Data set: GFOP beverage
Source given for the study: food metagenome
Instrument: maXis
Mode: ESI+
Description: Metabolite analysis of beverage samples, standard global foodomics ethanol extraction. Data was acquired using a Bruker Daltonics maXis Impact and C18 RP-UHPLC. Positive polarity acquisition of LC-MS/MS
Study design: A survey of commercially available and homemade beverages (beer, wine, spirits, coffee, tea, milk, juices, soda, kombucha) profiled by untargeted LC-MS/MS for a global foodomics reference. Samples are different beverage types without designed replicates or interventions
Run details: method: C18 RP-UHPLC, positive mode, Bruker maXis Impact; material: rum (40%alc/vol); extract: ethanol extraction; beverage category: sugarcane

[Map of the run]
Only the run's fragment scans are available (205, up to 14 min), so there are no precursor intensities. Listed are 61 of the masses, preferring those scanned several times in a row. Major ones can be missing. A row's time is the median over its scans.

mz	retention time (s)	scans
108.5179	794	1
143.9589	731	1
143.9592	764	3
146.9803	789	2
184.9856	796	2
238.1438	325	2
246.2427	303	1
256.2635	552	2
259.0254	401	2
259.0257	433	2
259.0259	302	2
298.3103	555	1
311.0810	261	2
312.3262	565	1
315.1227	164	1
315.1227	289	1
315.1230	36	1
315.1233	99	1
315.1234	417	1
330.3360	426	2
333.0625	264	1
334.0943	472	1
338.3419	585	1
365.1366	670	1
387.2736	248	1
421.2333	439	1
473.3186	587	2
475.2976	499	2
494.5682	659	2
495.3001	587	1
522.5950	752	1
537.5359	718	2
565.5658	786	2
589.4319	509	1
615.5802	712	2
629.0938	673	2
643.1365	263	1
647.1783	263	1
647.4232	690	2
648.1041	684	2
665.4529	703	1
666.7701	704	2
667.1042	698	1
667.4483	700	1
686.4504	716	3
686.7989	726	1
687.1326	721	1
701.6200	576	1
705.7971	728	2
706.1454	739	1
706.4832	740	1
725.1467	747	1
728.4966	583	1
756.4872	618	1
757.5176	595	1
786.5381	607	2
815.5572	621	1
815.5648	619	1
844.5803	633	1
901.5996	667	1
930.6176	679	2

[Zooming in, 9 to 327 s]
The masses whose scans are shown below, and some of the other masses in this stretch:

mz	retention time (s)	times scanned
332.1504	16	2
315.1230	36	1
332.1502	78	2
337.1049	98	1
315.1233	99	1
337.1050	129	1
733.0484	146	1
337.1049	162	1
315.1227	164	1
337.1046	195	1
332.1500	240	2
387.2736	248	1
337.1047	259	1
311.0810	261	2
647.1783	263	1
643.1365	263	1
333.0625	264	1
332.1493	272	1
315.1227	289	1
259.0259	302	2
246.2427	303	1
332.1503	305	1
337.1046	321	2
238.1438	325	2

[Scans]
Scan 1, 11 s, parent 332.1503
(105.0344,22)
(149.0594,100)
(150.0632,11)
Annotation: Likely Diethylene glycol dibenzoate, O=C(OCCOCCOC(=O)c1ccccc1)c1ccccc1 or a close isomer (C18H18O5, [M+NH4]+).
Chance of each structure for C18H18O5 [M+NH4]+:
  0.49 Diethylene glycol dibenzoate, O=C(OCCOCCOC(=O)c1ccccc1)c1ccccc1
  0.51 none of these
Fragment ions:
  149.0594 = C9H9O2+
  105.0344 = C7H5O+

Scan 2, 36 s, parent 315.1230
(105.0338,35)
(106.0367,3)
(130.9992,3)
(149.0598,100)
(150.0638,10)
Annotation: Likely Diethylene glycol dibenzoate, O=C(OCCOCCOC(=O)c1ccccc1)c1ccccc1 or a close isomer (C18H18O5, [M+H]+).
Chance of each structure for C18H18O5 [M+H]+:
  0.42 Diethylene glycol dibenzoate, O=C(OCCOCCOC(=O)c1ccccc1)c1ccccc1
  0.58 none of these
Fragment ions:
  149.0598 = C9H9O2+
  105.0338 = C7H5O+

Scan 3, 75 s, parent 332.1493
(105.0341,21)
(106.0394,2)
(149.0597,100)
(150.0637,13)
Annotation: Likely Diethylene glycol dibenzoate, O=C(OCCOCCOC(=O)c1ccccc1)c1ccccc1 or a close isomer (C18H18O5, [M+NH4]+).
Chance of each structure for C18H18O5 [M+NH4]+:
  0.49 Diethylene glycol dibenzoate, O=C(OCCOCCOC(=O)c1ccccc1)c1ccccc1
  0.51 none of these
Fragment ions:
  149.0597 = C9H9O2+
  105.0341 = C7H5O+

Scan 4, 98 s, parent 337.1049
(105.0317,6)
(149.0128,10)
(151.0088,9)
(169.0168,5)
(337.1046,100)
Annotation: Ion formula C18H18NaO5+; adduct and structure open. Another ion of the same compound would help confirm this.

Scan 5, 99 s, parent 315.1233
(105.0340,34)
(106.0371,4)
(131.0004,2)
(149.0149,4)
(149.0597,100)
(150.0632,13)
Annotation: Likely Diethylene glycol dibenzoate, O=C(OCCOCCOC(=O)c1ccccc1)c1ccccc1 or a close isomer (C18H18O5, [M+H]+).
Chance of each structure for C18H18O5 [M+H]+:
  0.42 Diethylene glycol dibenzoate, O=C(OCCOCCOC(=O)c1ccccc1)c1ccccc1
  0.58 none of these
Fragment ions:
  149.0597 = C9H9O2+
  105.0340 = C7H5O+

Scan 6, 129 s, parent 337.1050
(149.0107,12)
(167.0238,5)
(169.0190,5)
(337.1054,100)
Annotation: Ion formula C18H18NaO5+; adduct and structure open. Another ion of the same compound would help confirm this.

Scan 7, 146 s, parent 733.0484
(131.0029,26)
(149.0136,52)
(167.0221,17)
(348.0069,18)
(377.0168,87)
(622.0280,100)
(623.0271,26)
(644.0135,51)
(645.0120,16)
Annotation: Tentative formulas, best first: C21H27NaO25P+ 0.08.

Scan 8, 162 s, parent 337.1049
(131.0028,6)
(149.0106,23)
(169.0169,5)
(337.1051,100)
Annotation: Ion formula probably C18H18NaO5+. Another ion of the same compound would help confirm this.

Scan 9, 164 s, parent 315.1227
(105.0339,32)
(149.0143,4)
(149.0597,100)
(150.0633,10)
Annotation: Likely Diethylene glycol dibenzoate, O=C(OCCOCCOC(=O)c1ccccc1)c1ccccc1 or a close isomer (C18H18O5, [M+H]+).
Chance of each structure for C18H18O5 [M+H]+:
  0.42 Diethylene glycol dibenzoate, O=C(OCCOCCOC(=O)c1ccccc1)c1ccccc1
  0.58 none of these
Fragment ions:
  149.0597 = C9H9O2+
  105.0339 = C7H5O+

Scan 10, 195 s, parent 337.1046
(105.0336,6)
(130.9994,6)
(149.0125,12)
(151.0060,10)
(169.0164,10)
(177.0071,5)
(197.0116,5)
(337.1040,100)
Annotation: Ion formula C18H18NaO5+; adduct and structure open. Another ion of the same compound would help confirm this.

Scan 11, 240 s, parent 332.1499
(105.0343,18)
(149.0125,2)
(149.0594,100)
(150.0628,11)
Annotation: Likely Diethylene glycol dibenzoate, O=C(OCCOCCOC(=O)c1ccccc1)c1ccccc1 or a close isomer (C18H18O5, [M+NH4]+).
Chance of each structure for C18H18O5 [M+NH4]+:
  0.49 Diethylene glycol dibenzoate, O=C(OCCOCCOC(=O)c1ccccc1)c1ccccc1
  0.51 none of these
Fragment ions:
  149.0594 = C9H9O2+
  105.0343 = C7H5O+

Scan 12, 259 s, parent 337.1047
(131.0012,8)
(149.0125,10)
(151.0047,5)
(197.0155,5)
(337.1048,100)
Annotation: Reads as metal adduct ion.

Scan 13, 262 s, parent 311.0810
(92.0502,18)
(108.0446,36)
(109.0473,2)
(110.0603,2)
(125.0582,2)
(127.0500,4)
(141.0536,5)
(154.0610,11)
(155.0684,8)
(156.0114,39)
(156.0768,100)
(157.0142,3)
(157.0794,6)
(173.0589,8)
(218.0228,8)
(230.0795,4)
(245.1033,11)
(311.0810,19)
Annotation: [M+H]+ of C12H14N4O4S, probably Sulfadimethoxine, COc1cc(NS(=O)(=O)c2ccc(N)cc2)nc(OC)n1. Class: Benzene and substituted derivatives.
Chance of each structure for C12H14N4O4S [M+H]+:
  0.79 Sulfadimethoxine, COc1cc(NS(=O)(=O)c2ccc(N)cc2)nc(OC)n1
  0.09 sulphamoprine, COc1cc(OC)nc(NS(=O)(=O)c2ccc(N)cc2)n1
  0.05 Sulfadoxine, COc1ncnc(NS(=O)(=O)c2ccc(N)cc2)c1OC
  0.07 none of these
Fragment ions:
  311.0810 = C12H15N4O4S+ (precursor)
  245.1033 = C12H13N4O2+ (H2O2S lost)
  218.0228 = C6H8N3O4S+ from *S(=O)(=O)Nc1cc(OC)nc(OC)n1
  156.0768 = C6H10N3O2+ from *Nc1cc(OC)nc(OC)n1
  156.0114 = C6H6NO2S+ from *S(=O)(=O)c1ccc(N)cc1
  154.0610 = C6H8N3O2+ from *Nc1cc(OC)nc(OC)n1
  108.0446 = C6H6NO+
  92.0502 = C6H6N+ from *c1ccc(N)cc1

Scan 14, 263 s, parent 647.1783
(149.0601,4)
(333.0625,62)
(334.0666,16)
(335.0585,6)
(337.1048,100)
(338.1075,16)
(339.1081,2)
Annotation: Tentative formulas, best first: C34H31O13+ 0.12; C27H35O18+ 0.11; C22H35N2O20+ 0.08.

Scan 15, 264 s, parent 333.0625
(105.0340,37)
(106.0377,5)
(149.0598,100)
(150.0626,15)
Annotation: Appears at about the same time as scan 13, and together they fit one molecule, C12H14N4O4S, as [M+H]+ there and [M+Na]+ here. [M+Na]+ of C12H14N4O4S, probably Sulfadimethoxine, COc1cc(NS(=O)(=O)c2ccc(N)cc2)nc(OC)n1. Another ion of the same compound would help confirm this.
Fragment ions:
  149.0598 = C9H9O2+
  105.0340 = C7H5O+

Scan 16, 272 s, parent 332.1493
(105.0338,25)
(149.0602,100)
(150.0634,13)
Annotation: Likely Diethylene glycol dibenzoate, O=C(OCCOCCOC(=O)c1ccccc1)c1ccccc1 or a close isomer (C18H18O5, [M+NH4]+).
Chance of each structure for C18H18O5 [M+NH4]+:
  0.49 Diethylene glycol dibenzoate, O=C(OCCOCCOC(=O)c1ccccc1)c1ccccc1
  0.51 none of these
Fragment ions:
  149.0602 = C9H9O2+
  105.0338 = C7H5O+

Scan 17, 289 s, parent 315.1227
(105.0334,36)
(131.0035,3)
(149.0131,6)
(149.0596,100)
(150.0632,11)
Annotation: Likely Diethylene glycol dibenzoate, O=C(OCCOCCOC(=O)c1ccccc1)c1ccccc1 or a close isomer (C18H18O5, [M+H]+).
Chance of each structure for C18H18O5 [M+H]+:
  0.42 Diethylene glycol dibenzoate, O=C(OCCOCCOC(=O)c1ccccc1)c1ccccc1
  0.58 none of these
Fragment ions:
  149.0596 = C9H9O2+
  105.0334 = C7H5O+

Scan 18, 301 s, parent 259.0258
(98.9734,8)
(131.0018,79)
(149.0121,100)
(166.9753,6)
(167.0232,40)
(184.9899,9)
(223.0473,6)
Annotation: Reads as metal adduct ion.

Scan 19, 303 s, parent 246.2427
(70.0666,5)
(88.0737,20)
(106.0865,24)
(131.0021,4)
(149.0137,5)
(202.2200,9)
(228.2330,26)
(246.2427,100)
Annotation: Ion formula C14H32NO2+; adduct and structure open. This scan alone may not settle the call.
Chance of each structure:
  0.39 2-[decyl(2-hydroxyethyl)amino]ethanol, CCCCCCCCCCN(CCO)CCO as [M+H]+
  0.11 Myristic acid, CCCCCCCCCCCCCC(=O)O as [M+NH4]+
  0.50 none of these
Fragment ions:
  246.2427 = C14H32NO2+ (precursor)
  228.2330 = C14H30NO+ (H2O lost)
  106.0865 = C4H12NO2+

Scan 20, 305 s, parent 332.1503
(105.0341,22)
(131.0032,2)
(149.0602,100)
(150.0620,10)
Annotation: Likely Diethylene glycol dibenzoate, O=C(OCCOCCOC(=O)c1ccccc1)c1ccccc1 or a close isomer (C18H18O5, [M+NH4]+).
Chance of each structure for C18H18O5 [M+NH4]+:
  0.49 Diethylene glycol dibenzoate, O=C(OCCOCCOC(=O)c1ccccc1)c1ccccc1
  0.51 none of these
Fragment ions:
  149.0602 = C9H9O2+
  105.0341 = C7H5O+

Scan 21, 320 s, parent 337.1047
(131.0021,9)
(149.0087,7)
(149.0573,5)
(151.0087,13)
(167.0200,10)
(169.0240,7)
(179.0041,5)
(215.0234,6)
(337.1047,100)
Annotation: Ion formula C18H18NaO5+; adduct and structure open. Another ion of the same compound would help confirm this.

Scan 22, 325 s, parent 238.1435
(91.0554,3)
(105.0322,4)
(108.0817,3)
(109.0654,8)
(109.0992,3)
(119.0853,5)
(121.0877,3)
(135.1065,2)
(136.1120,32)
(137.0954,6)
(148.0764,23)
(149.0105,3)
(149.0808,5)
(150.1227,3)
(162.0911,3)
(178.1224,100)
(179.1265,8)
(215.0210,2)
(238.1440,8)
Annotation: Likely formula C13H19NO3 ([M+H]+, ion C13H20NO3+).
Fragment ions:
  238.1440 = C13H20NO3+ (precursor)
  178.1224 = C11H16NO+ (C2H4O2 lost)
  148.0764 = C9H10NO+ (C4H10O2 lost)
  137.0954 = C9H13O+
  136.1120 = C9H14N+
  119.0853 = C9H11+
  109.0654 = C7H9O+

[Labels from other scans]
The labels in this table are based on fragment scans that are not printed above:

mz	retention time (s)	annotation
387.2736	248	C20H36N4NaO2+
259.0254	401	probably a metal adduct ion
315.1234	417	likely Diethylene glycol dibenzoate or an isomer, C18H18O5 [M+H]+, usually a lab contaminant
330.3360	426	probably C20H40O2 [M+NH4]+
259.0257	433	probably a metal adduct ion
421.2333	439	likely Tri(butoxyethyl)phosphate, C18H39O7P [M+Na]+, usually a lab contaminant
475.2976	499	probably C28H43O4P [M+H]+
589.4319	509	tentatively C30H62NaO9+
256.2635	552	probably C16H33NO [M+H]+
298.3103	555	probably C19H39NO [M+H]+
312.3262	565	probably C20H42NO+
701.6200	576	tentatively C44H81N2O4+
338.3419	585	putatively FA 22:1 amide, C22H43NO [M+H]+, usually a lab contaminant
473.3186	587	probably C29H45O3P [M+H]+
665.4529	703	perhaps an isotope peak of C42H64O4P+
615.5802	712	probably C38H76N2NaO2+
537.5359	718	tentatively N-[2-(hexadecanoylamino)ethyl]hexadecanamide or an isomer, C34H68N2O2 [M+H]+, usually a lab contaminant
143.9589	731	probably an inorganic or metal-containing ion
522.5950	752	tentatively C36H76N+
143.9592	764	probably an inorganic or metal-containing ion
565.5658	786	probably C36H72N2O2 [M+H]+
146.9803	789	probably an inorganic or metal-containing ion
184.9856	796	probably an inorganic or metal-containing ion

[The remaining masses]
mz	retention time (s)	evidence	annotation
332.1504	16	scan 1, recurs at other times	likely Diethylene glycol dibenzoate or an isomer, C18H18O5 [M+NH4]+, usually a lab contaminant (perhaps background, or a peak's tail)
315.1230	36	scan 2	likely Diethylene glycol dibenzoate or an isomer, C18H18O5 [M+H]+, usually a lab contaminant
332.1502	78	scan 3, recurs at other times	likely Diethylene glycol dibenzoate or an isomer, C18H18O5 [M+NH4]+, usually a lab contaminant (perhaps background, or a peak's tail)
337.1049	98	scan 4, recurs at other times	probably C18H18NaO5+ (perhaps background, or a peak's tail)
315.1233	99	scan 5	likely Diethylene glycol dibenzoate or an isomer, C18H18O5 [M+H]+, usually a lab contaminant
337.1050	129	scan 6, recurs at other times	probably C18H18NaO5+ (perhaps background, or a peak's tail)
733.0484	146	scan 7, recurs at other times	no label (perhaps background, or a peak's tail)
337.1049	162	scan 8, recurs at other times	tentatively C18H18NaO5+ (perhaps background, or a peak's tail)
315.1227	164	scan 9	likely Diethylene glycol dibenzoate or an isomer, C18H18O5 [M+H]+, usually a lab contaminant
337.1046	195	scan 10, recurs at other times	probably C18H18NaO5+ (perhaps background, or a peak's tail)
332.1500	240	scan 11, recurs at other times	likely Diethylene glycol dibenzoate or an isomer, C18H18O5 [M+NH4]+, usually a lab contaminant (perhaps background, or a peak's tail)
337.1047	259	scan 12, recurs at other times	probably a metal adduct ion (perhaps background, or a peak's tail)
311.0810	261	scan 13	likely Sulfadimethoxine, C12H14N4O4S [M+H]+, often an added standard
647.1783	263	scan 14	no label
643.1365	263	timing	probably [2M+Na]+ of the molecule that gives 311.0810 (likely Sulfadimethoxine), often an added standard
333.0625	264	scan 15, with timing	probably [M+Na]+ of the molecule that gives 311.0810 (likely Sulfadimethoxine), often an added standard
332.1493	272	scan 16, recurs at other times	likely Diethylene glycol dibenzoate or an isomer, C18H18O5 [M+NH4]+, usually a lab contaminant (perhaps background, or a peak's tail)
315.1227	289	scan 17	likely Diethylene glycol dibenzoate or an isomer, C18H18O5 [M+H]+, usually a lab contaminant
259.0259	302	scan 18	probably a metal adduct ion
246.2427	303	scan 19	probably C14H32NO2+
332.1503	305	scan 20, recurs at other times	likely Diethylene glycol dibenzoate or an isomer, C18H18O5 [M+NH4]+, usually a lab contaminant (perhaps background, or a peak's tail)
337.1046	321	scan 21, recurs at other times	probably C18H18NaO5+ (perhaps background, or a peak's tail)
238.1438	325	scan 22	probably C13H19NO3 [M+H]+
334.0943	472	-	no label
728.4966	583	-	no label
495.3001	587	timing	probably [M+Na]+ of the molecule that gives 473.3186 (C29H45O3P)
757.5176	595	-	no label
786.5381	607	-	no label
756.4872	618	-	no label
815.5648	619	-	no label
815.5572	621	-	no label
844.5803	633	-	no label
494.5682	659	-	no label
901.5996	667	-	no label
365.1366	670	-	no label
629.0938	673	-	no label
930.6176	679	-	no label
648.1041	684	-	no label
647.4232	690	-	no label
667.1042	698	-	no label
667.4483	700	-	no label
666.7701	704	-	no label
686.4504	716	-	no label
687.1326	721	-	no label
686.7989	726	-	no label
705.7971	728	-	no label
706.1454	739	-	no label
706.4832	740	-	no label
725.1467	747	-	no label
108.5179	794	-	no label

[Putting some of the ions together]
- At 261 s, 3 masses probably come from one molecule, likely Sulfadimethoxine (C12H14N4O4S), often an added standard: 311.0810 [M+H]+, 333.0625 [M+Na]+ and 643.1365 [2M+Na]+.
- At 587 s, 2 masses probably come from one molecule, C29H45O3P: 473.3186 [M+H]+ and 495.3001 [M+Na]+.